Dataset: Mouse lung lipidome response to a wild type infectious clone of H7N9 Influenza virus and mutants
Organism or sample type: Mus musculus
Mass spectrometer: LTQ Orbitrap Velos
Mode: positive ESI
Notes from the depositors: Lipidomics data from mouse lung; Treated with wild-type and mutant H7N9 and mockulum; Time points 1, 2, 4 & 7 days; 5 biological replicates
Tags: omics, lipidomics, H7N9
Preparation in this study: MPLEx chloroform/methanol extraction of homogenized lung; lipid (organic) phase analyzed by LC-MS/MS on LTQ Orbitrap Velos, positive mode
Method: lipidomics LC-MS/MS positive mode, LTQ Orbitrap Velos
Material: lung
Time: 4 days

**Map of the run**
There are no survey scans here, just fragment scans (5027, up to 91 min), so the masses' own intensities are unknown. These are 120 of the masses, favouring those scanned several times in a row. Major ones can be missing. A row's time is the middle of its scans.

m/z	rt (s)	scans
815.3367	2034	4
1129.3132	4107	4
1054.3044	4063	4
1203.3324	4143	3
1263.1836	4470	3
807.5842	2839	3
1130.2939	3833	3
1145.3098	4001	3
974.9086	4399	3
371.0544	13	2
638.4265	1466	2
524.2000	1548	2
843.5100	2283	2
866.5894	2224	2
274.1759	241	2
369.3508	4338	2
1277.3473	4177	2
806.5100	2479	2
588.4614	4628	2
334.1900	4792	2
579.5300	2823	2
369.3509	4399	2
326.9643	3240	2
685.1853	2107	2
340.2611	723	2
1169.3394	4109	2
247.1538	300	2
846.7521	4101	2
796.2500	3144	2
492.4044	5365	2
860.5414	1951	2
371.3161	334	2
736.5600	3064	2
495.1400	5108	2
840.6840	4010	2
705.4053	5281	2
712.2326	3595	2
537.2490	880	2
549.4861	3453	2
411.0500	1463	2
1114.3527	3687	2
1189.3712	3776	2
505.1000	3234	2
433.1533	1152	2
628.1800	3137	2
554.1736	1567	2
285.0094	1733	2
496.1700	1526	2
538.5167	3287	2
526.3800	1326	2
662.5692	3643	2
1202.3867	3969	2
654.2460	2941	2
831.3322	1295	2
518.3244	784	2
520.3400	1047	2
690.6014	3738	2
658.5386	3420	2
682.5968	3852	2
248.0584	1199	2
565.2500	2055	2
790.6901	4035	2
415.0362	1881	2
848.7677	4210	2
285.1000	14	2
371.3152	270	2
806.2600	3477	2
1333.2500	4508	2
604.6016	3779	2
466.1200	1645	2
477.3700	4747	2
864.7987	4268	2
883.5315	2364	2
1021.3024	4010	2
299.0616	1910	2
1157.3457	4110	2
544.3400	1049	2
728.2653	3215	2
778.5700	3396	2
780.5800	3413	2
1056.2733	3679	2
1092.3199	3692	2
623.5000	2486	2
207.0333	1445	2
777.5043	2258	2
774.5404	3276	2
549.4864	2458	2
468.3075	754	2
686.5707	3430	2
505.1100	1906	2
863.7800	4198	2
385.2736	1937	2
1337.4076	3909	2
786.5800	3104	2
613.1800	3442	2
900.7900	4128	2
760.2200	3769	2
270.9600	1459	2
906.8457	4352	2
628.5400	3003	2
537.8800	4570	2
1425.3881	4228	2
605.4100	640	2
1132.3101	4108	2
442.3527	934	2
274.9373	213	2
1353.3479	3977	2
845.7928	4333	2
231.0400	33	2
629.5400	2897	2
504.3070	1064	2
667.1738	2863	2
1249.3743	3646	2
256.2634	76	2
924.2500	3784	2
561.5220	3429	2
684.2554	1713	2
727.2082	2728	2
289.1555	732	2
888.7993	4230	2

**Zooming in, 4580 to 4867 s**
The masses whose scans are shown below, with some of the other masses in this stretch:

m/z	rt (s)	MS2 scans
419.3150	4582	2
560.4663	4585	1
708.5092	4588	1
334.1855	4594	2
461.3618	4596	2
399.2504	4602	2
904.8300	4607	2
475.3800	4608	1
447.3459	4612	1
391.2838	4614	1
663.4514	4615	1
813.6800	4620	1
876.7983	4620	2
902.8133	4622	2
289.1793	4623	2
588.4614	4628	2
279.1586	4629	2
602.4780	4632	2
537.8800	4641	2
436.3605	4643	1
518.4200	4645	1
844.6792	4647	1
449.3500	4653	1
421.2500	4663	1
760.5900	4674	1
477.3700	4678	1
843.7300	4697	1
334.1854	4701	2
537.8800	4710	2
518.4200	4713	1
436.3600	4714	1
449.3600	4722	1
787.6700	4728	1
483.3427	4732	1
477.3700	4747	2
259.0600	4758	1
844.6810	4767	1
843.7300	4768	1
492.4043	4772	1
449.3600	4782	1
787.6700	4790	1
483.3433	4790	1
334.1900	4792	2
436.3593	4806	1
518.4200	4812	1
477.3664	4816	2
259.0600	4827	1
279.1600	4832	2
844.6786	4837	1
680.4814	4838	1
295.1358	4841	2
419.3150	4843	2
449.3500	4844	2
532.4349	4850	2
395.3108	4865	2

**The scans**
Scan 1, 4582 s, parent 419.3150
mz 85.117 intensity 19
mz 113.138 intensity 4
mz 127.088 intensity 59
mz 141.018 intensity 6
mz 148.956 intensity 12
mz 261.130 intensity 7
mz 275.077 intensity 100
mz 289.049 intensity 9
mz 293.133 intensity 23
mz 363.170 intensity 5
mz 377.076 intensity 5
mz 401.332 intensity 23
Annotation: Tentative composition C26H43O4+. Much of the strong signal is not assigned to this ion.

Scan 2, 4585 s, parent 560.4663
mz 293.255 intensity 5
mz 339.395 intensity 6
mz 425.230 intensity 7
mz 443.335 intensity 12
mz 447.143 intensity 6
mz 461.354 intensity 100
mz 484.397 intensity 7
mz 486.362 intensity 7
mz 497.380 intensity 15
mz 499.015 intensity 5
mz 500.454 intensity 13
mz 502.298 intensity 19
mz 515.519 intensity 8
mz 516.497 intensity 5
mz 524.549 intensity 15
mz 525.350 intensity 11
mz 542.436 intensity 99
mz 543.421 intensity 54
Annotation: Tentative composition C35H62NO4+. This scan alone may not settle the call.

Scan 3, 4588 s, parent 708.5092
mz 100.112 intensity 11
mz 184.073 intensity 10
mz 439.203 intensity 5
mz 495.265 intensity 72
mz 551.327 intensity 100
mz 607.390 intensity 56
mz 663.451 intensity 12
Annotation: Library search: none. Ranked ion formulas (unconfirmed): C46H66N3O3+ 0.12. Neutral losses: C2H7N to 663.451. Small ions: 100.112 C6H14N+.

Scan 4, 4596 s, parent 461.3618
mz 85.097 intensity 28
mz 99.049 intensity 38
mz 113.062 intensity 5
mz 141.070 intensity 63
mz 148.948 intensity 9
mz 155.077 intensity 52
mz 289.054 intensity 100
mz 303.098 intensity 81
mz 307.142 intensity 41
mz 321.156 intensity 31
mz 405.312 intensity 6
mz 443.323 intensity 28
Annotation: The ion is C29H49O4+. This scan alone may not settle the call. Much of the strong signal is not assigned to this ion.

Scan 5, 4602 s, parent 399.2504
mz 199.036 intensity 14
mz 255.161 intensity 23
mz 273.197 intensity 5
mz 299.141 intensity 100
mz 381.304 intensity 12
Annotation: The ion is C18H40O7P+. This scan alone may not settle the call. Much of the strong signal is not assigned to this ion.

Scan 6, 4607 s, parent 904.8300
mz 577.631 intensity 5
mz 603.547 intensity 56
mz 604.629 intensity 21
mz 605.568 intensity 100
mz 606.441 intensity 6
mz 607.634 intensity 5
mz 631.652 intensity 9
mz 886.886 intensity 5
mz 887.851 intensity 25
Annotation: Tentative composition C57H110NO6+.

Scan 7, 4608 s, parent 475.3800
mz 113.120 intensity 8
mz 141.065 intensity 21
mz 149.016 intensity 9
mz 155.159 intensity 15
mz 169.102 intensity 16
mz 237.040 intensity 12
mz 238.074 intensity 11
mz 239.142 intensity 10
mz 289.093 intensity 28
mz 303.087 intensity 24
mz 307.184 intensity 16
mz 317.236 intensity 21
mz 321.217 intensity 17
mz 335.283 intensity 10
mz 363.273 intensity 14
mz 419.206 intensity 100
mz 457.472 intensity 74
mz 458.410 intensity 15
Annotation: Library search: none. No formula scored well. Small ions: 169.102 C13H13+, 141.065 C6H9N2O2+.

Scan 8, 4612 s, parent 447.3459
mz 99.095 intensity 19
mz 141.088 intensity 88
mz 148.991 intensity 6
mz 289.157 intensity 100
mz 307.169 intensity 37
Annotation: Tentative composition C28H47O4+. Much of the strong signal is not assigned to this ion.

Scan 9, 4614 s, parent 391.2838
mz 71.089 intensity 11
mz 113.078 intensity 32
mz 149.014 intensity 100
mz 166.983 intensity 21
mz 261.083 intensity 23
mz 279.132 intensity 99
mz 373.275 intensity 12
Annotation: Tentative composition C24H39O4+. Much of the strong signal is not assigned to this ion.

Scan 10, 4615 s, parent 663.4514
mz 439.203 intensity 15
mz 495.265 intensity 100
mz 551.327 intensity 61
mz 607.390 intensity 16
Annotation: [M+H]+ of C42H63O4P, probably Tris(2,4-di-tert-butylphenyl)phosphate, CC(C)(C)c1ccc(OP(=O)(Oc2ccc(C(C)(C)C)cc2C(C)(C)C)Oc2ccc(C(C)(C)C)cc2C(C)(C)C)c(C(C)(C)C)c1. Class: Organic phosphoric acids and derivatives.
Peak formulas, by exact mass:
607.390 C38H56O4P+ (loss of C4H8)
551.327 C34H48O4P+
495.265 C30H40O4P+
439.203 C26H32O4P+
Possible structures for C42H63O4P [M+H]+ (probability):
Tris(2,4-di-tert-butylphenyl)phosphate, CC(C)(C)c1ccc(OP(=O)(Oc2ccc(C(C)(C)C)cc2C(C)(C)C)Oc2ccc(C(C)(C)C)cc2C(C)(C)C)c(C(C)(C)C)c1, p=0.80
tris(3,5-ditert-butylphenyl) phosphate, CC(C)(C)c1cc(OP(=O)(Oc2cc(C(C)(C)C)cc(C(C)(C)C)c2)Oc2cc(C(C)(C)C)cc(C(C)(C)C)c2)cc(C(C)(C)C)c1, p=0.04
not listed, p=0.16

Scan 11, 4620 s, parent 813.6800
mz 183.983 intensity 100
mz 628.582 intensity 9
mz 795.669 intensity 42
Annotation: Tentative composition C47H94N2O6P+. This scan alone may not settle the call. Much of the strong signal is not assigned to this ion.

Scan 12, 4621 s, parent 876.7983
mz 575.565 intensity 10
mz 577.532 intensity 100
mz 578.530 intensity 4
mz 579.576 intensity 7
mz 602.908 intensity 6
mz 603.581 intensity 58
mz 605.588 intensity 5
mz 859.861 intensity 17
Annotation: The ion is C55H106NO6+. This scan alone may not settle the call.

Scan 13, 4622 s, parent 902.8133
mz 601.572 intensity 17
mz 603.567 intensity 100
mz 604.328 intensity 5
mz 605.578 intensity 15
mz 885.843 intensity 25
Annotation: Tentative composition C57H108NO6+. This scan alone may not settle the call.

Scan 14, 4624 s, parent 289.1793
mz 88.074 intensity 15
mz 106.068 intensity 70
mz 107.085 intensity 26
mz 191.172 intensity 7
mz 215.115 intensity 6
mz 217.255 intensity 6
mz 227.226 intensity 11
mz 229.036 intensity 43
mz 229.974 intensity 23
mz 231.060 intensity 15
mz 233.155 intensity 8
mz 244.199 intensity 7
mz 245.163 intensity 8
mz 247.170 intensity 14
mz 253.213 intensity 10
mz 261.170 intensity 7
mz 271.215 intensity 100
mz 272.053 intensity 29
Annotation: Tentative composition C18H25O3+. This scan alone may not settle the call. Much of the strong signal is not assigned to this ion.

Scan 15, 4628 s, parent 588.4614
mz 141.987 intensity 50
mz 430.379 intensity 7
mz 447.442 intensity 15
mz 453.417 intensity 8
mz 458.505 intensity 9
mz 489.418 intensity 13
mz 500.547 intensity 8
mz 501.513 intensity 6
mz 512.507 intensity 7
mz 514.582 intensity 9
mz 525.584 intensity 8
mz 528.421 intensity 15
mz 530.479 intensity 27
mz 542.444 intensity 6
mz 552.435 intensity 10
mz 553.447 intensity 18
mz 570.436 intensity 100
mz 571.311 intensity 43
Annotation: Tentative composition C36H62NO5+. This scan alone may not settle the call.

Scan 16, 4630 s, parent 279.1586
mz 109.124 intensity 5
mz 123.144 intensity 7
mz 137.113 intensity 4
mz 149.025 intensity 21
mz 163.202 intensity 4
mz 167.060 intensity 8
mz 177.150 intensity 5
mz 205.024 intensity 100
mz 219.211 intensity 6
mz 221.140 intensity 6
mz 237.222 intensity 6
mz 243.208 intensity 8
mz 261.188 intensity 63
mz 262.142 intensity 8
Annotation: The ion is C16H23O4+. This scan alone may not settle the call. Much of the strong signal is not assigned to this ion.

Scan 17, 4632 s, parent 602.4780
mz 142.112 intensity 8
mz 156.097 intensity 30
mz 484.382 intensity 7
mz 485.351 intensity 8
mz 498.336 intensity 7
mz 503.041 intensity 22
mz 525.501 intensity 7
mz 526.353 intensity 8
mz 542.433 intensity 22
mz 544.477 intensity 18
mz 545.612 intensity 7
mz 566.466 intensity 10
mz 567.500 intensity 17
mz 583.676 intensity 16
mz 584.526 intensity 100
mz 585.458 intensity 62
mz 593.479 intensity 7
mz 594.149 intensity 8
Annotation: Tentative composition C37H64NO5+. This scan alone may not settle the call.

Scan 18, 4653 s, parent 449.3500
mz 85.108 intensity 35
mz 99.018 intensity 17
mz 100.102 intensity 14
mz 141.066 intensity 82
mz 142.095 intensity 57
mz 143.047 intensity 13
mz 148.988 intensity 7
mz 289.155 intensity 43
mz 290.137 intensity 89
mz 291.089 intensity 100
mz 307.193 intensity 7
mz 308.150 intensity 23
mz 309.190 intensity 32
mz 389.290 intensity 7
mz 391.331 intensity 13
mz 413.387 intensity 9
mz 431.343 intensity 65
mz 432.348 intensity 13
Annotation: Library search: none. No formula scored well. Small ions: 141.066 C6H9N2O2+, 99.018 C3H3N2O2+.

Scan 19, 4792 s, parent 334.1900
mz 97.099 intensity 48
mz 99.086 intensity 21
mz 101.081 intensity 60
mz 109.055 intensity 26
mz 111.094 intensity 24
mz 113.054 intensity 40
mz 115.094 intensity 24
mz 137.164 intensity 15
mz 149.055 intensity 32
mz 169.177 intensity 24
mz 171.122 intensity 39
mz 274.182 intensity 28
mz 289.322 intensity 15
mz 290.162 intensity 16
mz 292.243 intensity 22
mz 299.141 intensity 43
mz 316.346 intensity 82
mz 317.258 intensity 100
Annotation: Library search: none. No formula scored well.

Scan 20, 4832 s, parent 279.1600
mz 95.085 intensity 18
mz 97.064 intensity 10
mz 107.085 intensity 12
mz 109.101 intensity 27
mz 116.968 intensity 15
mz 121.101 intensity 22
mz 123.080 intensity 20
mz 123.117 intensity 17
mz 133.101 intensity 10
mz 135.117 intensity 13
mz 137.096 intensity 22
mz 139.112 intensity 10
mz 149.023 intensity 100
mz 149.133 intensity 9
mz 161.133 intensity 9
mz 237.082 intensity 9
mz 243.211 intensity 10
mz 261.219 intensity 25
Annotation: Tentative composition C16H23O4+. This scan alone may not settle the call.
Peak formulas, by exact mass:
149.133 C11H17+
149.023 C8H5O3+
139.112 C9H15O+
137.096 C9H13O+
135.117 C10H15+
133.101 C10H13+
123.117 C9H15+
123.080 C8H11O+
121.101 C9H13+
109.101 C8H13+
107.085 C8H11+
97.064 C6H9O+
95.085 C7H11+
Possible structures for C16H22O4 [M+H]+ (probability):
Dibutyl phthalate, CCCCOC(=O)c1ccccc1C(=O)OCCCC, p=0.10
not listed, p=0.90

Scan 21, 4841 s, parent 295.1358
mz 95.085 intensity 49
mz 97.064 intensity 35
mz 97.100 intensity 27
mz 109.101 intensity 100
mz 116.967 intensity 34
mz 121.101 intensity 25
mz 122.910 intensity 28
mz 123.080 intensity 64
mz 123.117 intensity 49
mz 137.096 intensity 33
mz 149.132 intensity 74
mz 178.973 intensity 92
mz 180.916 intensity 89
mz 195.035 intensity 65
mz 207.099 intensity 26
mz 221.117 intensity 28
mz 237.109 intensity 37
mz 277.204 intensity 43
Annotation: Likely siloxane background ion. This scan alone may not settle the call.

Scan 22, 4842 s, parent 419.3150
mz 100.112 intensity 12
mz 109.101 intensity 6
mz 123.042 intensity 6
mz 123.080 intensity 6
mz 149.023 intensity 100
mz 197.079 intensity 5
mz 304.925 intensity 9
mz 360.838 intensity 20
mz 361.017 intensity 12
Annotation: Tentatively Diisononyl phthalate, CC(C)CCCCCCOC(=O)c1ccccc1C(=O)OCCCCCCC(C)C or a related isomer (C26H42O4, [M+H]+).
Peak formulas, by exact mass:
149.023 C8H5O3+
123.080 C8H11O+
109.101 C8H13+
Possible structures for C26H42O4 [M+H]+ (probability):
Diisononyl phthalate, CC(C)CCCCCCOC(=O)c1ccccc1C(=O)OCCCCCCC(C)C, p=0.50
not listed, p=0.50

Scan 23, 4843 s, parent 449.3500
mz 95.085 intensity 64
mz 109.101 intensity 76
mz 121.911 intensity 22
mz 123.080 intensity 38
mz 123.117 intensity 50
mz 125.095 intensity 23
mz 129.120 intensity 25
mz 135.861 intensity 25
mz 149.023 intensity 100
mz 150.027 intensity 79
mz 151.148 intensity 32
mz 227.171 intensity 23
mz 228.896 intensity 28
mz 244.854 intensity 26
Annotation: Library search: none. No formula scored well. Small ions: 151.148 C11H19+, 123.117 C9H15+, 123.080 C8H11O+, 109.101 C8H13+, 95.085 C7H11+.

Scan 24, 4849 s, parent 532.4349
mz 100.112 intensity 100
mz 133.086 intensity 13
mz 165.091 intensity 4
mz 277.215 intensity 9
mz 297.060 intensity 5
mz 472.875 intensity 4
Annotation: Tentative composition C33H58NO4+. This scan alone may not settle the call.
Peak formulas, by exact mass:
277.215 C18H29O2+
165.091 C10H13O2+
100.112 C6H14N+

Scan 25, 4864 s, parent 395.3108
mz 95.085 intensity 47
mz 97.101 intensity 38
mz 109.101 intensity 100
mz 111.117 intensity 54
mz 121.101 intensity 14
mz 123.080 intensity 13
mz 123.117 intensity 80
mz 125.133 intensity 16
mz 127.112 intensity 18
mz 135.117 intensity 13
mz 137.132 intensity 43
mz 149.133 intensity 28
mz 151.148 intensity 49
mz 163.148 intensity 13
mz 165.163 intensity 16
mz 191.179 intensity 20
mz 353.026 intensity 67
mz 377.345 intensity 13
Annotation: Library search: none. No formula scored well. Small ions: 165.163 C12H21+, 163.148 C12H19+, 151.148 C11H19+, 149.133 C11H17+, 137.132 C10H17+, 135.117 C10H15+, 127.112 C8H15O+, 125.133 C9H17+, 123.117 C9H15+, 123.080 C8H11O+, 121.101 C9H13+, 111.117 C8H15+, 109.101 C8H13+, 97.101 C7H13+, 95.085 C7H11+.

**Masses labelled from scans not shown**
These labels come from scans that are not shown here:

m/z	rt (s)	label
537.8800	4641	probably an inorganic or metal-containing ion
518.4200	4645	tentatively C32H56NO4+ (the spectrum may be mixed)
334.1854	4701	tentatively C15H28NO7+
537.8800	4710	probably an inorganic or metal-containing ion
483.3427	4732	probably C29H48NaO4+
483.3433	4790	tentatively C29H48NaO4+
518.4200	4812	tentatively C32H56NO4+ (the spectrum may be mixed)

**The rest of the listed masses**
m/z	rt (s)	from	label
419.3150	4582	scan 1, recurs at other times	tentatively C26H43O4+ (the spectrum may be mixed) (perhaps background, or a peak's tail)
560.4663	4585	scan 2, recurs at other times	tentatively C35H62NO4+ (perhaps background, or a peak's tail)
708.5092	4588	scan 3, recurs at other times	unlabelled (perhaps background, or a peak's tail)
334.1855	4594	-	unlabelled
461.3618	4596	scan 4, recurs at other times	probably C29H49O4+ (the spectrum may be mixed) (perhaps background, or a peak's tail)
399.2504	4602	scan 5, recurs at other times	probably C18H40O7P+ (the spectrum may be mixed) (perhaps background, or a peak's tail)
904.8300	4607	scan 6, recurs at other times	tentatively C57H110NO6+ (perhaps background, or a peak's tail)
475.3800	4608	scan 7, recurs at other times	unlabelled (perhaps background, or a peak's tail)
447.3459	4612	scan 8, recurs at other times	tentatively C28H47O4+ (the spectrum may be mixed) (perhaps background, or a peak's tail)
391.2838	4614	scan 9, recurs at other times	tentatively C24H39O4+ (the spectrum may be mixed) (perhaps background, or a peak's tail)
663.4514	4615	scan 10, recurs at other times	likely Tris(2,4-di-tert-butylphenyl)phosphate, C42H63O4P [M+H]+, usually a lab contaminant (perhaps background, or a peak's tail)
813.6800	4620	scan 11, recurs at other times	tentatively C47H94N2O6P+ (the spectrum may be mixed) (perhaps background, or a peak's tail)
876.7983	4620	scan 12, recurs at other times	probably C55H106NO6+ (perhaps background, or a peak's tail)
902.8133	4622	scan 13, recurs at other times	tentatively C57H108NO6+ (perhaps background, or a peak's tail)
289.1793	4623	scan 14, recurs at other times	tentatively C18H25O3+ (the spectrum may be mixed) (perhaps background, or a peak's tail)
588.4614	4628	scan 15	tentatively C36H62NO5+
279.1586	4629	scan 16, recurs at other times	probably C16H23O4+ (the spectrum may be mixed) (perhaps background, or a peak's tail)
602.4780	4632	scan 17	tentatively C37H64NO5+
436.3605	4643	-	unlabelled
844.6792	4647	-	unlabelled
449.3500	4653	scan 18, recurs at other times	unlabelled (perhaps background, or a peak's tail)
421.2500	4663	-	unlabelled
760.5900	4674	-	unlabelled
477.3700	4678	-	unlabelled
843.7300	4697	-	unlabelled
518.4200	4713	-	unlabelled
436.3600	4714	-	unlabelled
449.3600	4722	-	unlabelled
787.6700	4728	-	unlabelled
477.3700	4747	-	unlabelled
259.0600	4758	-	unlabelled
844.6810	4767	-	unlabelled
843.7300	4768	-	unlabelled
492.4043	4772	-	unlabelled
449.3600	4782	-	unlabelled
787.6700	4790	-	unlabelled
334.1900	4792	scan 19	unlabelled
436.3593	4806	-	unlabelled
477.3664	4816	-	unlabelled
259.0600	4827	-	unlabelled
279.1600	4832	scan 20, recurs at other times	tentatively C16H23O4+ (perhaps background, or a peak's tail)
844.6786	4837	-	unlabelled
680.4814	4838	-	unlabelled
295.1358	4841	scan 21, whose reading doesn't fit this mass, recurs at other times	unlabelled (perhaps background, or a peak's tail)
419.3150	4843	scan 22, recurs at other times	tentatively Diisononyl phthalate or an isomer, C26H42O4 [M+H]+, usually a lab contaminant (perhaps background, or a peak's tail)
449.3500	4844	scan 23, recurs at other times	unlabelled (perhaps background, or a peak's tail)
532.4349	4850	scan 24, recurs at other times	tentatively C33H58NO4+ (perhaps background, or a peak's tail)
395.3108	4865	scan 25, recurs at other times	unlabelled (perhaps background, or a peak's tail)